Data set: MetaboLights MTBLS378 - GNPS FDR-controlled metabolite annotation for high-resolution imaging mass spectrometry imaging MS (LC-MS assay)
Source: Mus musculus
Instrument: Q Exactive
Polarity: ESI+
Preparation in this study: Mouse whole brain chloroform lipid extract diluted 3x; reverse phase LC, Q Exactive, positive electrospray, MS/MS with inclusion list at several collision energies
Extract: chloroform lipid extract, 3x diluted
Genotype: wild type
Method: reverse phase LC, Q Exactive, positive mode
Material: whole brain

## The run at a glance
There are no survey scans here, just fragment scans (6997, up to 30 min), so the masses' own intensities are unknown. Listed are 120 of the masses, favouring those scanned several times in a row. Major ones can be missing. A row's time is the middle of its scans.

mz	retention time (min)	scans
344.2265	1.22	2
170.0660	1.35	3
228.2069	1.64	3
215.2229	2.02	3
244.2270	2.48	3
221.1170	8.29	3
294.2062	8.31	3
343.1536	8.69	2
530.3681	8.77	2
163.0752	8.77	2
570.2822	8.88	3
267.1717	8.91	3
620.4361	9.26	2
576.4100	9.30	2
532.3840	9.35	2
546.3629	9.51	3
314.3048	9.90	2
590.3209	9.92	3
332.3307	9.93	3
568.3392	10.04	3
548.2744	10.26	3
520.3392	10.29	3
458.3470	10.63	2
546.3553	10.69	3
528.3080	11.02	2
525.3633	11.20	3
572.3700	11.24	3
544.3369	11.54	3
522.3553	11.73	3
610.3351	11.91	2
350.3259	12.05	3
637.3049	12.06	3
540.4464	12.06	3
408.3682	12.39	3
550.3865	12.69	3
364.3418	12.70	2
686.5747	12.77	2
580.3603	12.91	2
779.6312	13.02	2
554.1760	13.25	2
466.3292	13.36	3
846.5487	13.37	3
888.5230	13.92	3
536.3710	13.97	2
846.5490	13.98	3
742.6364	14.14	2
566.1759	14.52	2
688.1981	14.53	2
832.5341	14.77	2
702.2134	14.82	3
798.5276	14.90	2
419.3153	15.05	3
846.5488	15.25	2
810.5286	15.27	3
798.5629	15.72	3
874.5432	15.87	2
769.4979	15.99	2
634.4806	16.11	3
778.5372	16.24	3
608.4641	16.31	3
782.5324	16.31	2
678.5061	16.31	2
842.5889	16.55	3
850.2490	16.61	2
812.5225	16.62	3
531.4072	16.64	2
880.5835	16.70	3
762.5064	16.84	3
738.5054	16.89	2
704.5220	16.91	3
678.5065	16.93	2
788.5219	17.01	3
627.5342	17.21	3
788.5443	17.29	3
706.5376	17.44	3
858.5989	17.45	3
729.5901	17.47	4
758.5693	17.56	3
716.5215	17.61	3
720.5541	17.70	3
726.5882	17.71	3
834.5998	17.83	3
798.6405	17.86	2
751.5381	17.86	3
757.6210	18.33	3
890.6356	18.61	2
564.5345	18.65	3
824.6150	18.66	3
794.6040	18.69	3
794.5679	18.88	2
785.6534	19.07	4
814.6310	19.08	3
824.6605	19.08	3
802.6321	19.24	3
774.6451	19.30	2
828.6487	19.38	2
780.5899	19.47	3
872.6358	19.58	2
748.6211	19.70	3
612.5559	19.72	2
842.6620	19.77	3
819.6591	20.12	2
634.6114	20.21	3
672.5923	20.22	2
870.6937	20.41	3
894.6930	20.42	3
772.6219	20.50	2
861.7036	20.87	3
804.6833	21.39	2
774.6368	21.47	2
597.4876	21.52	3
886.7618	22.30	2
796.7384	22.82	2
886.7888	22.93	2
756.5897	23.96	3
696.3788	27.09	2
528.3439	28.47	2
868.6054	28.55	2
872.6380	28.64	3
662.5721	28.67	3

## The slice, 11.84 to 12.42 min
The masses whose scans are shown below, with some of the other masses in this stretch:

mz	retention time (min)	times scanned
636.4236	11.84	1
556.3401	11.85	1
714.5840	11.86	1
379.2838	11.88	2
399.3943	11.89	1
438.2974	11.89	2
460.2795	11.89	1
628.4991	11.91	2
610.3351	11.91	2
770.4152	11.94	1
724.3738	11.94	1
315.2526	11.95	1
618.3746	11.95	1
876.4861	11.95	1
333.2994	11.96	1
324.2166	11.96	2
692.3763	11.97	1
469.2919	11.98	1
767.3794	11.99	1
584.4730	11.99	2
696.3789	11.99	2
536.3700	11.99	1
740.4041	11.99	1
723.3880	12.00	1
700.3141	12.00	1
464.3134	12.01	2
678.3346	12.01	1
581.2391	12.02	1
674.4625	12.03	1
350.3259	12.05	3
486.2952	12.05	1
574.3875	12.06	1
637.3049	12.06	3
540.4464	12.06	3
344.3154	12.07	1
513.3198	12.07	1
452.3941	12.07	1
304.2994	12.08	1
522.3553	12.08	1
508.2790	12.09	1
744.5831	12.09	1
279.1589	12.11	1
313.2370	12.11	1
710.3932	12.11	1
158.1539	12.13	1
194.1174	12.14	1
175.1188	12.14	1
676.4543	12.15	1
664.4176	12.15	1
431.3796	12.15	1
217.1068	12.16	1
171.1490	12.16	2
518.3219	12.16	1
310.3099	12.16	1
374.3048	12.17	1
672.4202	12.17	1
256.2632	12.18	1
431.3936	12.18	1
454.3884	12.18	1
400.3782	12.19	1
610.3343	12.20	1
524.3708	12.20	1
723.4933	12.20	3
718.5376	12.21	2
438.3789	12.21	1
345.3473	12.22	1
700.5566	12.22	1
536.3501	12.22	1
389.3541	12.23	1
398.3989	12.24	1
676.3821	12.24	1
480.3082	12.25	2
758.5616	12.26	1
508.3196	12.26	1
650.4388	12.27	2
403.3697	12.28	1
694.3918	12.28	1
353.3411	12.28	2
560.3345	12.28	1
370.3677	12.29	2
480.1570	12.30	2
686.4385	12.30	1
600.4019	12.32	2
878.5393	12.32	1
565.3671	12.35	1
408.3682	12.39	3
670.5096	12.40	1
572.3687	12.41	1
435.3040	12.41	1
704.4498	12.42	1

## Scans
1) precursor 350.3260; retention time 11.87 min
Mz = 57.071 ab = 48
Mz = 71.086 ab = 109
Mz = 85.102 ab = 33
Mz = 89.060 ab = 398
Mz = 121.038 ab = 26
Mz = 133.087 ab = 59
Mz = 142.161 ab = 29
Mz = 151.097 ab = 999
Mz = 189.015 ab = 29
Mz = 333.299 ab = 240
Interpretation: Likely formula C19H40O4 ([M+NH4]+, ion C19H44NO4+). (p = 0.98).
Ranked candidates for C19H40O4 [M+NH4]+: 2-[2-(2-tridecoxyethoxy)ethoxy]ethanol, CCCCCCCCCCCCCOCCOCCOCCO, p=0.50; not listed, p=0.50

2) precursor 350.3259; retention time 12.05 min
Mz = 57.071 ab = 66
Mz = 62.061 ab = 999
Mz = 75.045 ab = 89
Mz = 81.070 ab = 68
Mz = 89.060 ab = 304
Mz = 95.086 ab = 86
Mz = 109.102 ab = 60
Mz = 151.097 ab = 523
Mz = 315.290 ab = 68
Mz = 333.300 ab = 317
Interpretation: Neutral losses: NH3 to 333.300. Ion formula probably C19H44NO4+. (p = 0.59)

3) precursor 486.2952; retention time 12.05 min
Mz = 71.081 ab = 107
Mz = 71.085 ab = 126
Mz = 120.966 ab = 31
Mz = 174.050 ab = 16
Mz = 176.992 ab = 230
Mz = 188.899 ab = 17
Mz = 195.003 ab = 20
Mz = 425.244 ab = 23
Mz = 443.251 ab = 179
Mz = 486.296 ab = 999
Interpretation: Probably LPE O-18:2, C23H46NO6P, as [M+Na]+. (p = 0.73)

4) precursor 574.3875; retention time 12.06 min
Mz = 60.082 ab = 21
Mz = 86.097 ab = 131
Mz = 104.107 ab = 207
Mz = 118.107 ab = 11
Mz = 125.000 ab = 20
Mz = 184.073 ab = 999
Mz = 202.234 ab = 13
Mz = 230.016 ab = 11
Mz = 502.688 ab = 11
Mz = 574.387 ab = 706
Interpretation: lysophosphatidylcholine; LPC 22:3; C30H56NO7P; [M+H]+.

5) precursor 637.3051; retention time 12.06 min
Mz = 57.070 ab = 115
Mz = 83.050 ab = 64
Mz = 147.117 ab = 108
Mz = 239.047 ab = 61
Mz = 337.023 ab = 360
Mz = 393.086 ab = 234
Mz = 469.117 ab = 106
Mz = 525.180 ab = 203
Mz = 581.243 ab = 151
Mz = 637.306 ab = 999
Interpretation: Fragments: 581.243 C29H43O8P2+, 525.180 C25H35O8P2+, 147.117 C11H15+, 83.050 C5H7O+, 57.070 C4H9+. Ion formula probably C33H51O8P2+.

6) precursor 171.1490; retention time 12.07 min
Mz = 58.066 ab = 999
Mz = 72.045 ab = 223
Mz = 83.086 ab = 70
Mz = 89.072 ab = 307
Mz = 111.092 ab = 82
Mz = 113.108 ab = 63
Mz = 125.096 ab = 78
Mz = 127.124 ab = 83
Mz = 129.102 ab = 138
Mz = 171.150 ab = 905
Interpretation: Fragment formulas: 129.102 C6H13N2O+, 89.072 C3H9N2O+, 72.045 C3H6NO+, 58.066 C3H8N+. Composition C9H19N2O+; not identified further. (p = 1.00)

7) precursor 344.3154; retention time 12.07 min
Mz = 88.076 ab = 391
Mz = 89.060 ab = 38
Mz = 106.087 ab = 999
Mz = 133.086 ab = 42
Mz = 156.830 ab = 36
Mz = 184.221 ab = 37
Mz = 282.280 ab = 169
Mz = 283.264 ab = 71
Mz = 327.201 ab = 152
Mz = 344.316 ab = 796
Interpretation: Peaks explained: 283.264 C18H35O2+, 282.280 C18H36NO+, 106.087 C4H12NO2+, 88.076 C4H10NO+. Likely N,N-bis(2-hydroxyethyl)hexadecanamide, CCCCCCCCCCCCCCCC(=O)N(CCO)CCO or a close isomer (C20H41NO3, [M+H]+). (p = 0.75)

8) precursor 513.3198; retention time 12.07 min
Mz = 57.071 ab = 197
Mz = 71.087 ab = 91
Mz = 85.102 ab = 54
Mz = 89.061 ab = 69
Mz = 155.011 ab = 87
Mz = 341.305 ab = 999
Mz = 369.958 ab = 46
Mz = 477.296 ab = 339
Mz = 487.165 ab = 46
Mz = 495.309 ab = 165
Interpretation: Probably LPG 18:0, C24H49O9P, as [M+H]+. (p = 0.75)

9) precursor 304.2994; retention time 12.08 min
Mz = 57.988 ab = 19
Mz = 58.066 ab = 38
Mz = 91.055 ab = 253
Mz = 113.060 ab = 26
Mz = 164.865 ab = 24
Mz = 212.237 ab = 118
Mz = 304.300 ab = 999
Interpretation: Assigned product ions: 212.237 C14H30N+, 91.055 C7H7+, 58.066 C3H8N+. Benzododecinium, CCCCCCCCCCCC[N+](C)(C)Cc1ccccc1 or a close isomer (C21H38N, [M]+). (p = 0.95).
Ranked candidates for C21H38N [M]+: Benzododecinium, CCCCCCCCCCCC[N+](C)(C)Cc1ccccc1, p=0.48; not listed, p=0.52

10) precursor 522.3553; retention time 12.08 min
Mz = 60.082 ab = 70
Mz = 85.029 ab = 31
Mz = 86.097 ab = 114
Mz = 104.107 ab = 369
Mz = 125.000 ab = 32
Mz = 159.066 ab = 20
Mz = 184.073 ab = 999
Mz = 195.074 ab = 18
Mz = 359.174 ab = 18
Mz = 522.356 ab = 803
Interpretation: Lipid: LPC 18:1 (C26H52NO7P, [M+H]+).

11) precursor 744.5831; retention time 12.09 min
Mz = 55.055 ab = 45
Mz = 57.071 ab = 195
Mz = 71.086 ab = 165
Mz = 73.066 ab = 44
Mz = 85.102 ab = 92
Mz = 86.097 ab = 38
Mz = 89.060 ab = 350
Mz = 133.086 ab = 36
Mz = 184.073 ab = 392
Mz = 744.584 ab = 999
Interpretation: Small ions: 89.060 C4H9O2+, 85.102 C6H13+, 73.066 C4H9O+, 71.086 C5H11+, 55.055 C4H7+. Often a marker: 89.060 (polyethylene glycol unit); isomers are possible. No formula scored well. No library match.

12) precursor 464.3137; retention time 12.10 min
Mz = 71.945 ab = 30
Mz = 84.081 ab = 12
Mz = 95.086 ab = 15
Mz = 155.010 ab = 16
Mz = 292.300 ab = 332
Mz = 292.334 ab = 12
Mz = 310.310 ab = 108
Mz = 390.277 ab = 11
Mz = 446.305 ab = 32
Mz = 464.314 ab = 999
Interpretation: Elutes with scan 3, and the two masses fit one molecule, C23H46NO6P, as [M+Na]+ there and [M+H]+ here. Fragment formulas: 390.277 C20H41NO4P+, 292.300 C20H38N+, 95.086 C7H11+, 84.081 C5H10N+. [M+H]+ of LPE O-18:2, C23H46NO6P; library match, given at the level the spectrum supports. The chain is known only by its carbons and double bonds.

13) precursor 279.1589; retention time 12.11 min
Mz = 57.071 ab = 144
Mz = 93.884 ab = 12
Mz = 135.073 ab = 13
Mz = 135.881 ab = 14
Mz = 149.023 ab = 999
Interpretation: Assigned ions: 149.023 C8H5O3+, 57.071 C4H9+. [M+H]+ of C16H22O4; a weak lead is Diisobutyl phthalate, CC(C)COC(=O)c1ccccc1C(=O)OCC(C)C or something close to it. (p = 0.52)

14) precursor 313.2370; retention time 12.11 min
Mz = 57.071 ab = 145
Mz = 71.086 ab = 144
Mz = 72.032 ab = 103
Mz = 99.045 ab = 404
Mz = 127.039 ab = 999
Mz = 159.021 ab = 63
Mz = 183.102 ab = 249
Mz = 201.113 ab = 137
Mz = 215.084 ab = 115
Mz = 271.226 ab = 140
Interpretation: Likely formula C18H32O4 ([M+H]+, ion C18H33O4+). (p = 0.89)

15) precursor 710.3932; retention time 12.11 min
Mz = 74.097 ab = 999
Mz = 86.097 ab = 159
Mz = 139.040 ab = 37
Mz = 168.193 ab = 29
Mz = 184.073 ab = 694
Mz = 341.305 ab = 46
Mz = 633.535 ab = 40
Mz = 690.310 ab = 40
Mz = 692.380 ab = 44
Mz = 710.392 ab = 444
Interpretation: Small ions: 86.097 C5H12N+, 74.097 C4H12N+. No formula scored well. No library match.

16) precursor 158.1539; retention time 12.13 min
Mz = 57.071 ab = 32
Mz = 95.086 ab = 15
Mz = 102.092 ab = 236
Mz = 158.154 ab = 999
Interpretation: Likely formula C9H19NO ([M+H]+, ion C9H20NO+). (p = 0.94).
Ranked candidates for C9H19NO [M+H]+: N-tert-butyl-2,2-dimethylpropanamide, CC(C)(C)NC(=O)C(C)(C)C, p=0.14; 1-(tert-butylamino)pentan-2-one, CCCC(=O)CNC(C)(C)C, p=0.05; 3-(tert-butylamino)pentan-2-one, CCC(NC(C)(C)C)C(C)=O, p=0.05; not listed, p=0.76

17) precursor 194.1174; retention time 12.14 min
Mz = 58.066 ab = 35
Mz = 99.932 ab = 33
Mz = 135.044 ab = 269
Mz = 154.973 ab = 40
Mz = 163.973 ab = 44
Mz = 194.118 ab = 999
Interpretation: Likely formula C11H15NO2 ([M+H]+, ion C11H16NO2+). (p = 0.90).
Ranked candidates for C11H15NO2 [M+H]+: 1,3-Benzodioxolylbutanamine, CCC(N)Cc1ccc2c(c1)OCO2, p=0.12; CNC(C)Cc1cccc(C(=O)O)c1 (in silico), p=0.07; not listed, p=0.81

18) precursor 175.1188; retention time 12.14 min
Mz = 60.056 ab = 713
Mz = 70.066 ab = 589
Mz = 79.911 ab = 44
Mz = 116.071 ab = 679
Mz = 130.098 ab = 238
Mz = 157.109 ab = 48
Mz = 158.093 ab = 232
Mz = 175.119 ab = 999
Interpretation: Arginine, C6H14N4O2, [M+H]+, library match (level 2). SMILES N=C(N)NCCCC(N)C(=O)O

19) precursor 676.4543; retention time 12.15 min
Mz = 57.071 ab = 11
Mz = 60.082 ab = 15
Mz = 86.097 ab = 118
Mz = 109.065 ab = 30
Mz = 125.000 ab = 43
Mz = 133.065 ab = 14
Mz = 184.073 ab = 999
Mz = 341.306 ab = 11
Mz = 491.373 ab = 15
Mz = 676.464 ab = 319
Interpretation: Ion formula probably C35H67NO9P+.

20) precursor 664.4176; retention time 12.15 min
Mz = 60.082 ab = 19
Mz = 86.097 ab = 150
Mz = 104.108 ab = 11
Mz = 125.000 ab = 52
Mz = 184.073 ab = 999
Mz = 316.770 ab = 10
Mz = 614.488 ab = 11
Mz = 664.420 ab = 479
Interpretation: Assigned product ions: 125.000 C2H6O4P+, 86.097 C5H12N+. Ion formula probably C33H63NO10P+.

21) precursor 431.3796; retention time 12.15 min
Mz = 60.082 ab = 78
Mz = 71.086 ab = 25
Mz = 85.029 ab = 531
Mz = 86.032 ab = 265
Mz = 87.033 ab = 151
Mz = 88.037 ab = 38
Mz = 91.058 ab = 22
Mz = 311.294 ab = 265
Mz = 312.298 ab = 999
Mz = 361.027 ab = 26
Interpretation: Small ions: 85.029 C4H5O2+, 60.082 C3H10N+. Often a marker: 85.029 (the acylcarnitine marker); isomers are possible. No formula scored well. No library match.

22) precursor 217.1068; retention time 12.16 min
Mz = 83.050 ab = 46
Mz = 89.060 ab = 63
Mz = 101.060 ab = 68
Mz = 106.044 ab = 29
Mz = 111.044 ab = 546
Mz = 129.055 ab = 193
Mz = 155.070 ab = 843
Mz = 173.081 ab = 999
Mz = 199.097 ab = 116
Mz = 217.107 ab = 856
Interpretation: Composition C10H17O5+; not identified further. (p = 0.99)

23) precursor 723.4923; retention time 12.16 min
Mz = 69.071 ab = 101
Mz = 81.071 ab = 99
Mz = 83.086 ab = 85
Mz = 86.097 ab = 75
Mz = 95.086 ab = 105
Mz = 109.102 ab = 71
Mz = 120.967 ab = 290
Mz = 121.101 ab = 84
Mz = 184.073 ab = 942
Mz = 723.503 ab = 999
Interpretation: Small ions: 121.101 C9H13+, 95.086 C7H11+, 83.086 C6H11+, 81.071 C6H9+, 69.071 C5H9+. No formula scored well. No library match.

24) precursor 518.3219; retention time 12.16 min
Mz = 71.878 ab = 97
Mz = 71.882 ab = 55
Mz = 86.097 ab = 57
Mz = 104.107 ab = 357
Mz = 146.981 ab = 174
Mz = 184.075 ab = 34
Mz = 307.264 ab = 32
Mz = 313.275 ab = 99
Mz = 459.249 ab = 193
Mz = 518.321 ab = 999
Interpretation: Lipid LPC 16:0 (C24H50NO7P, [M+Na]+); chains and positions are not fixed. (p = 0.93)

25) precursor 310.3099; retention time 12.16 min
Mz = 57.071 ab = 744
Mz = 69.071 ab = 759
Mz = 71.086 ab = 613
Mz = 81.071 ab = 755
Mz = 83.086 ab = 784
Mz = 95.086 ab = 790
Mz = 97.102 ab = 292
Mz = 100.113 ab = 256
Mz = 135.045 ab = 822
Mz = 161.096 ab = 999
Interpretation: Fragment formulas: 95.086 C7H11+, 83.086 C6H11+, 81.071 C6H9+, 69.071 C5H9+. Composition C20H40NO+; not identified further. (p = 0.96)

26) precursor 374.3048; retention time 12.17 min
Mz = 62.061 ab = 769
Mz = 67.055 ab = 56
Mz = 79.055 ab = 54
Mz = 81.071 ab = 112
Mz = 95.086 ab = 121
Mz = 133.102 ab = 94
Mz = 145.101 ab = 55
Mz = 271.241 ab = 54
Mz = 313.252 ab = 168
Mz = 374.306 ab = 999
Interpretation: Lipid: NAE 22:5 (C24H39NO2, [M+H]+).

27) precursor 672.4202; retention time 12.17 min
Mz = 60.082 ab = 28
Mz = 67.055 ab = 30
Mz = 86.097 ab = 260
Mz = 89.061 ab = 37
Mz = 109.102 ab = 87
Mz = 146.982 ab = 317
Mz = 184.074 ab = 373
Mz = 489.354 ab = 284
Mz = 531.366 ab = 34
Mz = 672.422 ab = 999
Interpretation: Ion formula probably C33H64NNaO9P+. (p = 0.63)

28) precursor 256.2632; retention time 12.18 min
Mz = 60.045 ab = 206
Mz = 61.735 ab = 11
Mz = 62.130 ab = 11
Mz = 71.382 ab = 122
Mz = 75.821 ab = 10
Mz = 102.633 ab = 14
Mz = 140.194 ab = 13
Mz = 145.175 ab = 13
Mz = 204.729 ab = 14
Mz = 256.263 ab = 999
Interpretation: Composition C16H34NO+; not identified further. A better scan would help confirm this. (p = 0.96)

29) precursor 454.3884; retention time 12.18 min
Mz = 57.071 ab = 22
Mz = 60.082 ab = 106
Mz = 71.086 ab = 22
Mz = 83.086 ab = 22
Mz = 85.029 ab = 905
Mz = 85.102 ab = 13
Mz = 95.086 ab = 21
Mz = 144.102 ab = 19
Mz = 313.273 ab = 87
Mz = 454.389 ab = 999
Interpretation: Composition C27H52NO4+; not identified further. (p = 1.00) Likely class: Fatty Acyls.

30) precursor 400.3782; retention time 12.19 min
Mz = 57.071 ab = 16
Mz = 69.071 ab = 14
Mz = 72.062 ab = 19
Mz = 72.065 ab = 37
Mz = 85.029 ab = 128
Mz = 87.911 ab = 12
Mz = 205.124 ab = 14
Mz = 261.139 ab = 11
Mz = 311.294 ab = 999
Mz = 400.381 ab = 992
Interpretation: Likely formula C24H50NO3 ([M]+, ion C24H50NO3+).

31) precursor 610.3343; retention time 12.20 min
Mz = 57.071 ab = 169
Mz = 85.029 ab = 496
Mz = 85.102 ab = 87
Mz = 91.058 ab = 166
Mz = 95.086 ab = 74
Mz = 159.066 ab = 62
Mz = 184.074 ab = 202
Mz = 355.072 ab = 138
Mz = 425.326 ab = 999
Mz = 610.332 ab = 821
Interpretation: Small ions: 95.086 C7H11+, 85.102 C6H13+, 85.029 C4H5O2+. No formula scored well. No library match.

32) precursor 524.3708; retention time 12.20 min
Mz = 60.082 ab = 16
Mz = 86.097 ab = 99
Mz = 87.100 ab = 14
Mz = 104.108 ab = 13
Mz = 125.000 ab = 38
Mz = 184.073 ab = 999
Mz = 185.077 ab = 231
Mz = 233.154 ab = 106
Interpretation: Composition C26H55NO7P+; not identified further. (p = 1.00) Likely class: Glycerophospholipids.

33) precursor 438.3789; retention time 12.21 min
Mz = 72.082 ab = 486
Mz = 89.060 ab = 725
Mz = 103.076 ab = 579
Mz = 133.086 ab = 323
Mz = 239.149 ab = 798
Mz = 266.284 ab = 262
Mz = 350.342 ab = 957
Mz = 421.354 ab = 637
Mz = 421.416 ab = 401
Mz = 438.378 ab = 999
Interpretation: Neutral losses: NH3 to 421.354. Ion formula probably C23H52NO6+. A better scan would help confirm this. (p = 0.69)

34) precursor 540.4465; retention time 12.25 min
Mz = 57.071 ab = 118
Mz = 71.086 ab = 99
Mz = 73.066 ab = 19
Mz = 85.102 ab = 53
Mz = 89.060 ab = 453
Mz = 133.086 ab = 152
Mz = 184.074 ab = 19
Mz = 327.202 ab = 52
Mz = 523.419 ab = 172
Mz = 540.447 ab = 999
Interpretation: Likely formula C28H58O8 ([M+NH4]+, ion C28H62NO8+). (p = 0.94).
Ranked candidates for C28H58O8 [M+NH4]+: CCCCCCCCCCCCCCOCCOCCOCCOCCOCCOCCOCCO, p=0.53; not listed, p=0.47

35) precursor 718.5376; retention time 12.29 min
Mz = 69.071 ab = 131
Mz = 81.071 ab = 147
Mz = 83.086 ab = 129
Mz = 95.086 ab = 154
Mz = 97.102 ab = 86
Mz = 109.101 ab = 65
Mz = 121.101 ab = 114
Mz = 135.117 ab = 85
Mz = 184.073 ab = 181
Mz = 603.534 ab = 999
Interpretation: Composition C39H77NO8P+; not identified further.

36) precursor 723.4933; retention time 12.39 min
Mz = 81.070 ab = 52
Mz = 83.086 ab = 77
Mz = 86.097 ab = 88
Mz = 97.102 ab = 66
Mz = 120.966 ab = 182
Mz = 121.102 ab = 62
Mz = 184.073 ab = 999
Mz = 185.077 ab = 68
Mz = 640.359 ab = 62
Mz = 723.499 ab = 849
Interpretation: Small ions: 121.102 C9H13+, 97.102 C7H13+, 86.097 C5H12N+, 83.086 C6H11+, 81.070 C6H9+. Ranked ion formulas (unconfirmed): C43H67N2O7+ 0.14. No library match.

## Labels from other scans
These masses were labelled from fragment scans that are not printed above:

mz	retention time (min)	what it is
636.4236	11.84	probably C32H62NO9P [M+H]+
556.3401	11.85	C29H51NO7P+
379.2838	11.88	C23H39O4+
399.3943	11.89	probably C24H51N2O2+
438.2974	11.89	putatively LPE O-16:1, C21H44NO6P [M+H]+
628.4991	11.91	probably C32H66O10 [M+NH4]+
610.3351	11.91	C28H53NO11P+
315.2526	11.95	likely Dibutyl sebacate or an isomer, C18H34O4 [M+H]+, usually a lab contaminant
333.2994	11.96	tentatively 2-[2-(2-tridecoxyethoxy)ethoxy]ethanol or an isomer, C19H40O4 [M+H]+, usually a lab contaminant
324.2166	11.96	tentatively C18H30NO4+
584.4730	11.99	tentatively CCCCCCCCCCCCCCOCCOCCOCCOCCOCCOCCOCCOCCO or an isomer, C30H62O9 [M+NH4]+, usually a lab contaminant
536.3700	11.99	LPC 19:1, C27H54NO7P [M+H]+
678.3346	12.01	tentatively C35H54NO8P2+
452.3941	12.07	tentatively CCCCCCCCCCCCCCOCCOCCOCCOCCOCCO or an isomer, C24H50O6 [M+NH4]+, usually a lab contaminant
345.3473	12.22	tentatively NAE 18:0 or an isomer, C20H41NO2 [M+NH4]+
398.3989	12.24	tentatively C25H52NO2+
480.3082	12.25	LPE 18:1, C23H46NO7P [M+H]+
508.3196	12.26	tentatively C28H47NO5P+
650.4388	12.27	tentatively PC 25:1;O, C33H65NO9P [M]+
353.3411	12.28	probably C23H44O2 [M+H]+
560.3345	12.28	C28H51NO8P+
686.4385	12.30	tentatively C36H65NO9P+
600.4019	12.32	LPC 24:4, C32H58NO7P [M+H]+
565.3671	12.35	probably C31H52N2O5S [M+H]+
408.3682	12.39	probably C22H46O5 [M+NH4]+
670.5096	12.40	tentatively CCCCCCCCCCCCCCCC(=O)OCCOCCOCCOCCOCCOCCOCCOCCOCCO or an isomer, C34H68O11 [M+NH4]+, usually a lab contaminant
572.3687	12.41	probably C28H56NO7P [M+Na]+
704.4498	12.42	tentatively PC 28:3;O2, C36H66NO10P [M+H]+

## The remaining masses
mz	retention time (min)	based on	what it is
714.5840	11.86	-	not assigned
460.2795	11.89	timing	probably [M+Na]+ of the molecule that gives 438.2974 (putatively LPE O-16:1)
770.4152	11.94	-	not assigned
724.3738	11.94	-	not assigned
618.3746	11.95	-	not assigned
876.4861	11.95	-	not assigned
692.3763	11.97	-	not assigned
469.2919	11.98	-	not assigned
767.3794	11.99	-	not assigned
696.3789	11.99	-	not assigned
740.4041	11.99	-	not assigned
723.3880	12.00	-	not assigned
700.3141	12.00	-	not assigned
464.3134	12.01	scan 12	putatively LPE O-18:2, C23H46NO6P [M+H]+
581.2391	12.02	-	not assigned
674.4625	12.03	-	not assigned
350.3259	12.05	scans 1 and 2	probably C19H40O4 [M+NH4]+
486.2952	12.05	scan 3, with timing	probably [M+Na]+ of the molecule that gives 464.3134 (putatively LPE O-18:2)
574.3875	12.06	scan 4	LPC 22:3, C30H56NO7P [M+H]+
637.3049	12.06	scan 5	tentatively C33H51O8P2+
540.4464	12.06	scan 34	probably C28H58O8 [M+NH4]+
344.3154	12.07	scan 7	likely N,N-bis(2-hydroxyethyl)hexadecanamide or an isomer, C20H41NO3 [M+H]+, usually a lab contaminant
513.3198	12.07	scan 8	likely LPG 18:0, C24H49O9P [M+H]+
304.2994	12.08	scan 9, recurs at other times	Benzododecinium or an isomer, C21H38N [M]+, usually a lab contaminant (perhaps background, or a peak's tail)
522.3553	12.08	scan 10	LPC 18:1, C26H52NO7P [M+H]+
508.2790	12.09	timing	probably [M+2Na-H]+ of the molecule that gives 464.3134 (putatively LPE O-18:2)
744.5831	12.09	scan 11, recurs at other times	not assigned (perhaps background, or a peak's tail)
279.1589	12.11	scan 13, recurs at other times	tentatively Diisobutyl phthalate or an isomer, C16H22O4 [M+H]+, usually a lab contaminant (perhaps background, or a peak's tail)
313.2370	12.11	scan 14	probably C18H32O4 [M+H]+
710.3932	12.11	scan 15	not assigned
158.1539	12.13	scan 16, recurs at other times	probably C9H19NO [M+H]+ (perhaps background, or a peak's tail)
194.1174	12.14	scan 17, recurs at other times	probably C11H15NO2 [M+H]+ (perhaps background, or a peak's tail)
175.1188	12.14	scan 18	putatively Arginine, C6H14N4O2 [M+H]+
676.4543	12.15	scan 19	tentatively C35H67NO9P+
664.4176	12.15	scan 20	tentatively C33H63NO10P+
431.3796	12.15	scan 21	not assigned
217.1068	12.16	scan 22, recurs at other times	C10H17O5+ (perhaps background, or a peak's tail)
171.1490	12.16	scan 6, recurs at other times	C9H19N2O+ (perhaps background, or a peak's tail)
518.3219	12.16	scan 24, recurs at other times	LPC 16:0, C24H50NO7P [M+Na]+ (perhaps background, or a peak's tail)
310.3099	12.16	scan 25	C20H40NO+
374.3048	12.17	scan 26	NAE 22:5, C24H39NO2 [M+H]+
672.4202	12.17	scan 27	tentatively C33H64NNaO9P+
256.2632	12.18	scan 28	probably C16H34NO+
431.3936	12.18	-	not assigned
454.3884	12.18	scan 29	C27H52NO4+
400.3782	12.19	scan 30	probably C24H50NO3 [M]+
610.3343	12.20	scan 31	not assigned
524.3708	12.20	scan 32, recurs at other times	C26H55NO7P+ (perhaps background, or a peak's tail)
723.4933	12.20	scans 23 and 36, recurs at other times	not assigned (perhaps background, or a peak's tail)
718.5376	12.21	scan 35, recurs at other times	probably C39H77NO8P+ (perhaps background, or a peak's tail)
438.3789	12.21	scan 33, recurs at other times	tentatively C23H52NO6+ (perhaps background, or a peak's tail)
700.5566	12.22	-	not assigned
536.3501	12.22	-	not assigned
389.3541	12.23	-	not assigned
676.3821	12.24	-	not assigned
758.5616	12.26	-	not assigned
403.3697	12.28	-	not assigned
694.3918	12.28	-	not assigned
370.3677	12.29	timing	probably [M+NH4]+ of the molecule that gives 353.3411 (C23H44O2)
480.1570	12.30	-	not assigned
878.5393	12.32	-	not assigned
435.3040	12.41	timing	probably [M+2Na-H]+ of the molecule that gives 408.3682 (C22H46O5)

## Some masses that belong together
- At 11.89 min, 2 masses probably come from one molecule, putatively LPE O-16:1 (C21H44NO6P): 438.2974 [M+H]+ and 460.2795 [M+Na]+.
- At 12.01 min, 3 masses probably come from one molecule, putatively LPE O-18:2 (C23H46NO6P): 464.3134 [M+H]+, 486.2952 [M+Na]+ and 508.2790 [M+2Na-H]+.
- At 12.28 min, 2 masses probably come from one molecule, C23H44O2: 353.3411 [M+H]+ and 370.3677 [M+NH4]+.
- At 12.39 min, 2 masses probably come from one molecule, C22H46O5: 408.3682 [M+NH4]+ and 435.3040 [M+2Na-H]+.